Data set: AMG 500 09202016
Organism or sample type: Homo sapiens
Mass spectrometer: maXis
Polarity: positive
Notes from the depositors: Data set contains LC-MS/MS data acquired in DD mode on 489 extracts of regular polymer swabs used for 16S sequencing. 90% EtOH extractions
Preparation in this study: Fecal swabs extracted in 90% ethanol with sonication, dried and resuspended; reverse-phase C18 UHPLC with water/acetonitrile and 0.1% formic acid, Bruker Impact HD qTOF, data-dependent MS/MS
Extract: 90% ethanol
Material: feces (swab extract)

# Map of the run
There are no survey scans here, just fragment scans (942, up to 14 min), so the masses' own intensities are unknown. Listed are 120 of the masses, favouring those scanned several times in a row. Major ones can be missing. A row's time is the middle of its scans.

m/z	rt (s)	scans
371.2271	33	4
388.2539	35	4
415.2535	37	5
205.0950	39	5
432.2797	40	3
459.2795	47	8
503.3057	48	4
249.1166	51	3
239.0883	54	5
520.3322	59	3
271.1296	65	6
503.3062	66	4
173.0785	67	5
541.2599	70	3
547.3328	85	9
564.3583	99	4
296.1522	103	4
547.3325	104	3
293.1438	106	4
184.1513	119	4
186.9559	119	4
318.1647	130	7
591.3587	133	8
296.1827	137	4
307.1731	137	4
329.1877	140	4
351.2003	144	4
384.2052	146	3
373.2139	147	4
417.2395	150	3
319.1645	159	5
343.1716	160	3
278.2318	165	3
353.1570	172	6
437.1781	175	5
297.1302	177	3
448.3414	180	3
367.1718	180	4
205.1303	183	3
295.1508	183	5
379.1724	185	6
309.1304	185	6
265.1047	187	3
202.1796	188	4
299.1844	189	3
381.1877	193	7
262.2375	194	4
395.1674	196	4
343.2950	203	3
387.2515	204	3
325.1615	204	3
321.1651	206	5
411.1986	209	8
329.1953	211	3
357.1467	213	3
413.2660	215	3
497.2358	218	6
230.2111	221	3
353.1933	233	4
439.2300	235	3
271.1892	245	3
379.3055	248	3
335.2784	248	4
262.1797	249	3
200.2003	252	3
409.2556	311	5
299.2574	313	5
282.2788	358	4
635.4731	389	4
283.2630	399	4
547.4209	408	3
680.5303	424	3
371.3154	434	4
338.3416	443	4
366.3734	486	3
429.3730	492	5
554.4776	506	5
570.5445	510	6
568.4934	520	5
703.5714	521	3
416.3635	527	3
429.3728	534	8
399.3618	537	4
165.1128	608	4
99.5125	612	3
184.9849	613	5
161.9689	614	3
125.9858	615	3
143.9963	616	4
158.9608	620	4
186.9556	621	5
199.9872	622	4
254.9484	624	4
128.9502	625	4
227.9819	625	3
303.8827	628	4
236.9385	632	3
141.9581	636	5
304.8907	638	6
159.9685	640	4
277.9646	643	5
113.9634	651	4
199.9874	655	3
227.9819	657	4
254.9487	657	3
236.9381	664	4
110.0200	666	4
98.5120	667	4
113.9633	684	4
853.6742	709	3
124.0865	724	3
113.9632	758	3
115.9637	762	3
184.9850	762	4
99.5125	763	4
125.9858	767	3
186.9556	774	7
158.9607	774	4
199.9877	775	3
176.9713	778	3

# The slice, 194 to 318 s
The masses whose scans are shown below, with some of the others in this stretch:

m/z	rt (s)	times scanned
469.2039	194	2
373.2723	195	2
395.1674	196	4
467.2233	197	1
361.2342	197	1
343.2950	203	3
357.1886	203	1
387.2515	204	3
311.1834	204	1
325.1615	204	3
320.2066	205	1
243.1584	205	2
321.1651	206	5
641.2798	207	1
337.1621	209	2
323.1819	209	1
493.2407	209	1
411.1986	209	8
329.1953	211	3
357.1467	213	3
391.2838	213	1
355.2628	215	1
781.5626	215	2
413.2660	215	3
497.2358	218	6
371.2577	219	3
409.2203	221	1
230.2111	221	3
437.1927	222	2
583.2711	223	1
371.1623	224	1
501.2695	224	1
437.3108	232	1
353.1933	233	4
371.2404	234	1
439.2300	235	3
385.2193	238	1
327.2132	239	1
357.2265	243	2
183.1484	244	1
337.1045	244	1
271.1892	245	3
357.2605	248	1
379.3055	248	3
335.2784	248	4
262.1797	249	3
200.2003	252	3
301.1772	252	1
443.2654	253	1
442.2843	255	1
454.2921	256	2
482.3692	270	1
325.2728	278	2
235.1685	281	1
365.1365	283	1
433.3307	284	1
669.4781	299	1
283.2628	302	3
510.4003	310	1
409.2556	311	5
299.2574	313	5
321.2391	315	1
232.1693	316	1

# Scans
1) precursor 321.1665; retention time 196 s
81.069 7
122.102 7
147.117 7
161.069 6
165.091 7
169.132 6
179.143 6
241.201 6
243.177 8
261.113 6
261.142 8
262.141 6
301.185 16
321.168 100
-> Tentative composition C16H26NaO5+. This scan alone may not settle the call.

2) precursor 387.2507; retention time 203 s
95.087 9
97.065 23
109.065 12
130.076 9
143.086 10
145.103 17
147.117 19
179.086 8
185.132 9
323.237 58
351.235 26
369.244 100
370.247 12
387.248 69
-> Candidate ion formulas, none certain: C24H35O4+ 0.80. If C24H35O4+: peaks explained: 369.244 C24H33O3+, 323.237 C23H31O+, 185.132 C14H17+, 147.117 C11H15+, 143.086 C11H11+, 109.065 C7H9O+, 97.065 C6H9O+.

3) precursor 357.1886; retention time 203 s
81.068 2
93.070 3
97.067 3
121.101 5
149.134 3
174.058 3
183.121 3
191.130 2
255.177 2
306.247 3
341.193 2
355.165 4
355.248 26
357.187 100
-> Small ions: 121.101 C9H13+, 93.070 C7H9+.

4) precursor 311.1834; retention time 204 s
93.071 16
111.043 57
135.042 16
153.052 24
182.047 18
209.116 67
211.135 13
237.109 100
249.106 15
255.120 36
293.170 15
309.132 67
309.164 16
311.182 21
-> Tentative composition C17H27O5+. This scan alone may not settle the call. Some main peaks are unassigned, so the spectrum may be mixed.

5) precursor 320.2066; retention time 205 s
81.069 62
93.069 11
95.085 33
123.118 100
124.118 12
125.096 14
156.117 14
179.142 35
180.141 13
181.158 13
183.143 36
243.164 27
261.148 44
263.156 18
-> Tentative composition C15H30NO6+. This scan alone may not settle the call.

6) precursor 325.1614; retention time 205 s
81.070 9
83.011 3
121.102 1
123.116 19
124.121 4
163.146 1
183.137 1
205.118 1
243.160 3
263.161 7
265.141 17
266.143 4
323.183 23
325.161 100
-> Likely formula C15H26O6 ([M+Na]+, ion C15H26NaO6+).
Assigned peaks:
81.070 = C6H9+
123.116 = C9H15+
183.137 = C11H19O2+
263.161 = C14H24NaO3+
265.141 = C13H22NaO4+
325.161 = C15H26NaO6+ (precursor)
Candidates for C15H26O6 [M+Na]+, with the chance of each:
2,2-bis(acetyloxymethyl)heptyl acetate, CCCCCC(COC(C)=O)(COC(C)=O)COC(C)=O 8%
(3,6-diacetyloxy-2,4-dimethylheptyl) acetate, CC(=O)OCC(C)C(OC(C)=O)C(C)CC(C)OC(C)=O 8%
other 84%

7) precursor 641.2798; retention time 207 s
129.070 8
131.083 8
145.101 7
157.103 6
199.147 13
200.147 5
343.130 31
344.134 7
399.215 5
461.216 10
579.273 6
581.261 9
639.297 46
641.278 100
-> Mass differences fit C6H12O6 to 461.216. Small ions: 145.101 C11H13+, 129.070 C10H9+.

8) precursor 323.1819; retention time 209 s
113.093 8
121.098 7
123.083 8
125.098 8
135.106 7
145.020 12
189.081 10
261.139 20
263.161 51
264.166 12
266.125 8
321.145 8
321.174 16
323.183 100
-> Tentative composition C16H28NaO5+. This scan alone may not settle the call.

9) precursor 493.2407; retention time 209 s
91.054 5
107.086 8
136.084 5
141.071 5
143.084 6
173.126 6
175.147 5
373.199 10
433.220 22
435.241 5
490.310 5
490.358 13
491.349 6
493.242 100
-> Tentative composition C24H38NaO9+.

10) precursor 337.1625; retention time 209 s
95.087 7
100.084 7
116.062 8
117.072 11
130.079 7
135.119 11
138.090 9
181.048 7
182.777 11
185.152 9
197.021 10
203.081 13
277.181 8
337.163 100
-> Tentative composition C16H26NaO6+. This scan alone may not settle the call.

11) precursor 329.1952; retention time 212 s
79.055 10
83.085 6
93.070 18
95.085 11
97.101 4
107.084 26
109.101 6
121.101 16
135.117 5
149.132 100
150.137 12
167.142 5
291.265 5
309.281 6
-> Likely formula C17H28O6 ([M+H]+, ion C17H29O6+). Likely class: Carboxylic acids and derivatives.
Assigned peaks:
79.055 = C6H7+
83.085 = C6H11+
93.070 = C7H9+
95.085 = C7H11+
97.101 = C7H13+
107.084 = C8H11+
109.101 = C8H13+
121.101 = C9H13+
135.117 = C10H15+
149.132 = C11H17+
167.142 = C11H19O+

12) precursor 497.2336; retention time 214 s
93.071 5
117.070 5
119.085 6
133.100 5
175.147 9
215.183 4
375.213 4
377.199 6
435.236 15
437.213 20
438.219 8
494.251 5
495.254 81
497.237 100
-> Tentative composition C23H38NaO10+.

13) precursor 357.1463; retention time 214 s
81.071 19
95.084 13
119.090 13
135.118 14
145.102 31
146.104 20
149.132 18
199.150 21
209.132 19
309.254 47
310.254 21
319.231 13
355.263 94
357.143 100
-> Small ions: 149.132 C11H17+, 145.102 C11H13+, 135.118 C10H15+.

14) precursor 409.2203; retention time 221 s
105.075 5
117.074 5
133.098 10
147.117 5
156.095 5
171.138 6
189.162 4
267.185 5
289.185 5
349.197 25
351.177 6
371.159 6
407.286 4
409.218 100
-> Tentative composition C20H34NaO7+.

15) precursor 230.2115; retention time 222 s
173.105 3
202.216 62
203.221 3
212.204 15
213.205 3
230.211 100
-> Likely formula C13H27NO2 ([M+H]+, ion C13H28NO2+). This scan alone may not settle the call.
Assigned peaks:
202.216 = C12H28NO+
230.211 = C13H28NO2+ (precursor)

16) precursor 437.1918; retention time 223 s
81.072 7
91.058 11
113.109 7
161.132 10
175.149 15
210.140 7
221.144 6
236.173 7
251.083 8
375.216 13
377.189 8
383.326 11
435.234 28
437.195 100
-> Tentative composition C24H30NaO6+. This scan alone may not settle the call.

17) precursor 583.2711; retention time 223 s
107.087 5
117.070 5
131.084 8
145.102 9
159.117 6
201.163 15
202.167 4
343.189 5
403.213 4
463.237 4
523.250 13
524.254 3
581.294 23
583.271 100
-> Tentative composition C27H44NaO12+. This scan alone may not settle the call.
Assigned peaks:
117.070 = C9H9+
131.084 = C10H11+
145.102 = C11H13+
159.117 = C12H15+
201.163 = C15H21+
343.189 = C19H28NaO4+
523.250 = C25H40NaO10+
583.271 = C27H44NaO12+ (precursor)

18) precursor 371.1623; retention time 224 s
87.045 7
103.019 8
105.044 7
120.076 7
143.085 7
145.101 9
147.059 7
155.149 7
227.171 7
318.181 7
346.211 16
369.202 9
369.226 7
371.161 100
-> Small ions: 145.101 C11H13+, 143.085 C11H11+, 105.044 C6H5N2+.

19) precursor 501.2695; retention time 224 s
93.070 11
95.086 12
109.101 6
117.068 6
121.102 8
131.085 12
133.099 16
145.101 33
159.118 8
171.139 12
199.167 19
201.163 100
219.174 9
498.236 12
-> Tentative composition C25H41O10+. This scan alone may not settle the call.
Assigned peaks:
93.070 = C7H9+
95.086 = C7H11+
109.101 = C8H13+
121.102 = C9H13+
131.085 = C10H11+
145.101 = C11H13+
201.163 = C15H21+
219.174 = C15H23O+

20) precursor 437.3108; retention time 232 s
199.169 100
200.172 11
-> [M+H]+ of C22H44O8; best candidate, uncertain: CCCCCCCCCC(=O)OCCOCCOCCOCCOCCOCCO. Likely class: Fatty Acyls.
Assigned peaks:
199.169 = C12H23O2+
Candidates for C22H44O8 [M+H]+, with the chance of each:
CCCCCCCCCC(=O)OCCOCCOCCOCCOCCOCCO 57%
other 43%

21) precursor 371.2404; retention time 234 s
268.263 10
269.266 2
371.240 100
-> The ion is C18H36NaO6+. Another ion of the same compound would help confirm this.

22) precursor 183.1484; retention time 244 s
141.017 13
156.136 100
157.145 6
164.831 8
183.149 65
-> The ion is C10H19N2O+. This scan alone may not settle the call. Some main peaks are unassigned, so the spectrum may be mixed.

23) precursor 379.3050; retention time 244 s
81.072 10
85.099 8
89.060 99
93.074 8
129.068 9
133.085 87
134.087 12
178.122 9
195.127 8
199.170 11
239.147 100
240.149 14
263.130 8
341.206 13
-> Tentative composition C20H43O6+. This scan alone may not settle the call.
Assigned peaks:
89.060 = C4H9O2+
133.085 = C6H13O3+
199.170 = C12H23O2+
239.147 = C10H23O6+
Candidates for C20H42O6 [M+H]+, with the chance of each:
2-[2-[2-[2-(2-decoxyethoxy)ethoxy]ethoxy]ethoxy]ethanol, CCCCCCCCCCOCCOCCOCCOCCOCCO 26%
CC(C)CCCCCCCOCCOCCOCCOCCOCCO 10%
CCCCCCC(C)CCOCCOCCOCCOCCOCCO 7%
CCCCCCCC(C)COCCOCCOCCOCCOCCO 3%
CCCCCC(CC)CCOCCOCCOCCOCCOCCO 3%
other 51%

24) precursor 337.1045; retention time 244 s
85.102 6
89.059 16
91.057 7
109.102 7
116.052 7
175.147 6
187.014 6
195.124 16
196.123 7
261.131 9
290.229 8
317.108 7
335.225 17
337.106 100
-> Tentative composition C18H18NaO5+. This scan alone may not settle the call.

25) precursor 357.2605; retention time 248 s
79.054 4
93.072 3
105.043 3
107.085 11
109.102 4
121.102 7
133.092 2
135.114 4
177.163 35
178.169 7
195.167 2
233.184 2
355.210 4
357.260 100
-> Small ions: 109.102 C8H13+, 107.085 C8H11+, 79.054 C6H7+.

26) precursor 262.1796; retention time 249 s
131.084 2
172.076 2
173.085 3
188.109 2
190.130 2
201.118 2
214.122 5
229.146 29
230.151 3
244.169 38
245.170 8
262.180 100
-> Likely formula C16H23NO2 ([M+H]+, ion C16H24NO2+). This scan alone may not settle the call.
Assigned peaks:
214.122 = C14H16NO+
229.146 = C15H19NO+•
244.169 = C16H22NO+
262.180 = C16H24NO2+ (precursor)

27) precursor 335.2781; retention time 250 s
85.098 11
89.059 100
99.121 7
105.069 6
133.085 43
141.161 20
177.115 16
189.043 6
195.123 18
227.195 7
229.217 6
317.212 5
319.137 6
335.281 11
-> Likely formula C18H38O5 ([M+H]+, ion C18H39O5+).
Assigned peaks:
105.069 = C8H9+
195.123 = C8H19O5+
229.217 = C14H29O2+
335.281 = C18H39O5+ (precursor)
Candidates for C18H38O5 [M+H]+, with the chance of each:
2-[2-[2-(2-decoxyethoxy)ethoxy]ethoxy]ethanol, CCCCCCCCCCOCCOCCOCCOCCO 19%
2-[2-[2-[2-(3-methylnonoxy)ethoxy]ethoxy]ethoxy]ethanol, CCCCCCC(C)CCOCCOCCOCCOCCO 4%
other 77%

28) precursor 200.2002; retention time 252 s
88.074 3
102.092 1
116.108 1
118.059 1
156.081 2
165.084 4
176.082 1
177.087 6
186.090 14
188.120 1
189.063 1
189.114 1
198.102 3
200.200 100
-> The ion is C12H26NO+.

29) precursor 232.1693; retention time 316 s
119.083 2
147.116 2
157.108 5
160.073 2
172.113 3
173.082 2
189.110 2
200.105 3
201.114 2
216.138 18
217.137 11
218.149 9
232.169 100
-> Tentative composition C15H22NO+.

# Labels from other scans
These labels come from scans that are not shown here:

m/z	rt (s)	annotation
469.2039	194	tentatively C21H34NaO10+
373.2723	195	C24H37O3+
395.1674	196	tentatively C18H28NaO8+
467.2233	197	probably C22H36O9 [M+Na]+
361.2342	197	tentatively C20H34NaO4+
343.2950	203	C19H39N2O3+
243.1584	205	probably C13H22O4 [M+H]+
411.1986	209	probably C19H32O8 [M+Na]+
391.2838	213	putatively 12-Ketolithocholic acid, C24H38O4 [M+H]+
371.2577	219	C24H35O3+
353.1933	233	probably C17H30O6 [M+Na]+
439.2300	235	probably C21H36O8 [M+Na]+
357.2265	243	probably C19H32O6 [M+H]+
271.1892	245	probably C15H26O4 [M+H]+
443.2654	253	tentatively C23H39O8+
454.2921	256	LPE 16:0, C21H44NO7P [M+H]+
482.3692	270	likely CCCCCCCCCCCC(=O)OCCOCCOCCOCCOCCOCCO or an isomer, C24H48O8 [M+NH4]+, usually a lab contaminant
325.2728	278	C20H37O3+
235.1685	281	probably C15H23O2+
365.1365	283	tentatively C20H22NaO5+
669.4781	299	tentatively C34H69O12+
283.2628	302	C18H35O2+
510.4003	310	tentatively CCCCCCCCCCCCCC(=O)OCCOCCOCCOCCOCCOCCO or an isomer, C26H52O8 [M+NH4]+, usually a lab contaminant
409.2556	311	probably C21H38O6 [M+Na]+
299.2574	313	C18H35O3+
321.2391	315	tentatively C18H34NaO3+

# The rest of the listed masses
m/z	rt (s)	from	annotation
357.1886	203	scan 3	no label
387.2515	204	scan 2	no label
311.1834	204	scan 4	tentatively C17H27O5+ (the spectrum may be mixed)
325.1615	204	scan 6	probably C15H26O6 [M+Na]+
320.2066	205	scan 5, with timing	probably [M+NH4]+ of the molecule that gives 325.1615 (C15H26O6)
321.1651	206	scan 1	tentatively C16H26NaO5+
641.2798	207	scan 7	no label
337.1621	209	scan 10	tentatively C16H26NaO6+
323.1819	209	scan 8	tentatively C16H28NaO5+
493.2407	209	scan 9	tentatively C24H38NaO9+
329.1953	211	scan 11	probably C17H28O6 [M+H]+
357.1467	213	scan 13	no label
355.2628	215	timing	probably [M+H-2H2O]+ of the molecule that gives 391.2838 (putatively 12-Ketolithocholic acid)
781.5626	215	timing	probably [2M+H]+ of the molecule that gives 391.2838 (putatively 12-Ketolithocholic acid)
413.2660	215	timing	probably [M+Na]+ of the molecule that gives 391.2838 (putatively 12-Ketolithocholic acid)
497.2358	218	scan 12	tentatively C23H38NaO10+
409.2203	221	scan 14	tentatively C20H34NaO7+
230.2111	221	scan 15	probably C13H27NO2 [M+H]+
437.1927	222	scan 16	tentatively C24H30NaO6+
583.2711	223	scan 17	tentatively C27H44NaO12+
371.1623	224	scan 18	no label
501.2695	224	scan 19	tentatively C25H41O10+
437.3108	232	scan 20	tentatively CCCCCCCCCC(=O)OCCOCCOCCOCCOCCOCCO, C22H44O8 [M+H]+, usually a lab contaminant
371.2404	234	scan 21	probably C18H36NaO6+
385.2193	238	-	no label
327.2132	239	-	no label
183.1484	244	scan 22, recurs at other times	probably C10H19N2O+ (the spectrum may be mixed) (perhaps background, or a peak's tail)
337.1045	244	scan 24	tentatively C18H18NaO5+
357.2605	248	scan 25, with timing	probably [M+Na]+ of the molecule that gives 335.2784 (C18H38O5)
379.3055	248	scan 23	tentatively C20H43O6+
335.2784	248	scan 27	probably C18H38O5 [M+H]+
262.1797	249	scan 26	probably C16H23NO2 [M+H]+
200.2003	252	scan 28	probably C12H26NO+
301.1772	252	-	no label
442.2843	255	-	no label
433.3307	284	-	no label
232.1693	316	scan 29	tentatively C15H22NO+

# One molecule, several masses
- At 204 s, 2 masses probably come from one molecule, C15H26O6: 325.1615 [M+Na]+ and 320.2066 [M+NH4]+.
- At 213 s, 4 masses probably come from one molecule, putatively 12-Ketolithocholic acid (C24H38O4): 391.2838 [M+H]+, 413.2660 [M+Na]+, 355.2628 [M+H-2H2O]+ and 781.5626 [2M+H]+.
- At 248 s, 2 masses probably come from one molecule, C18H38O5: 335.2784 [M+H]+ and 357.2605 [M+Na]+.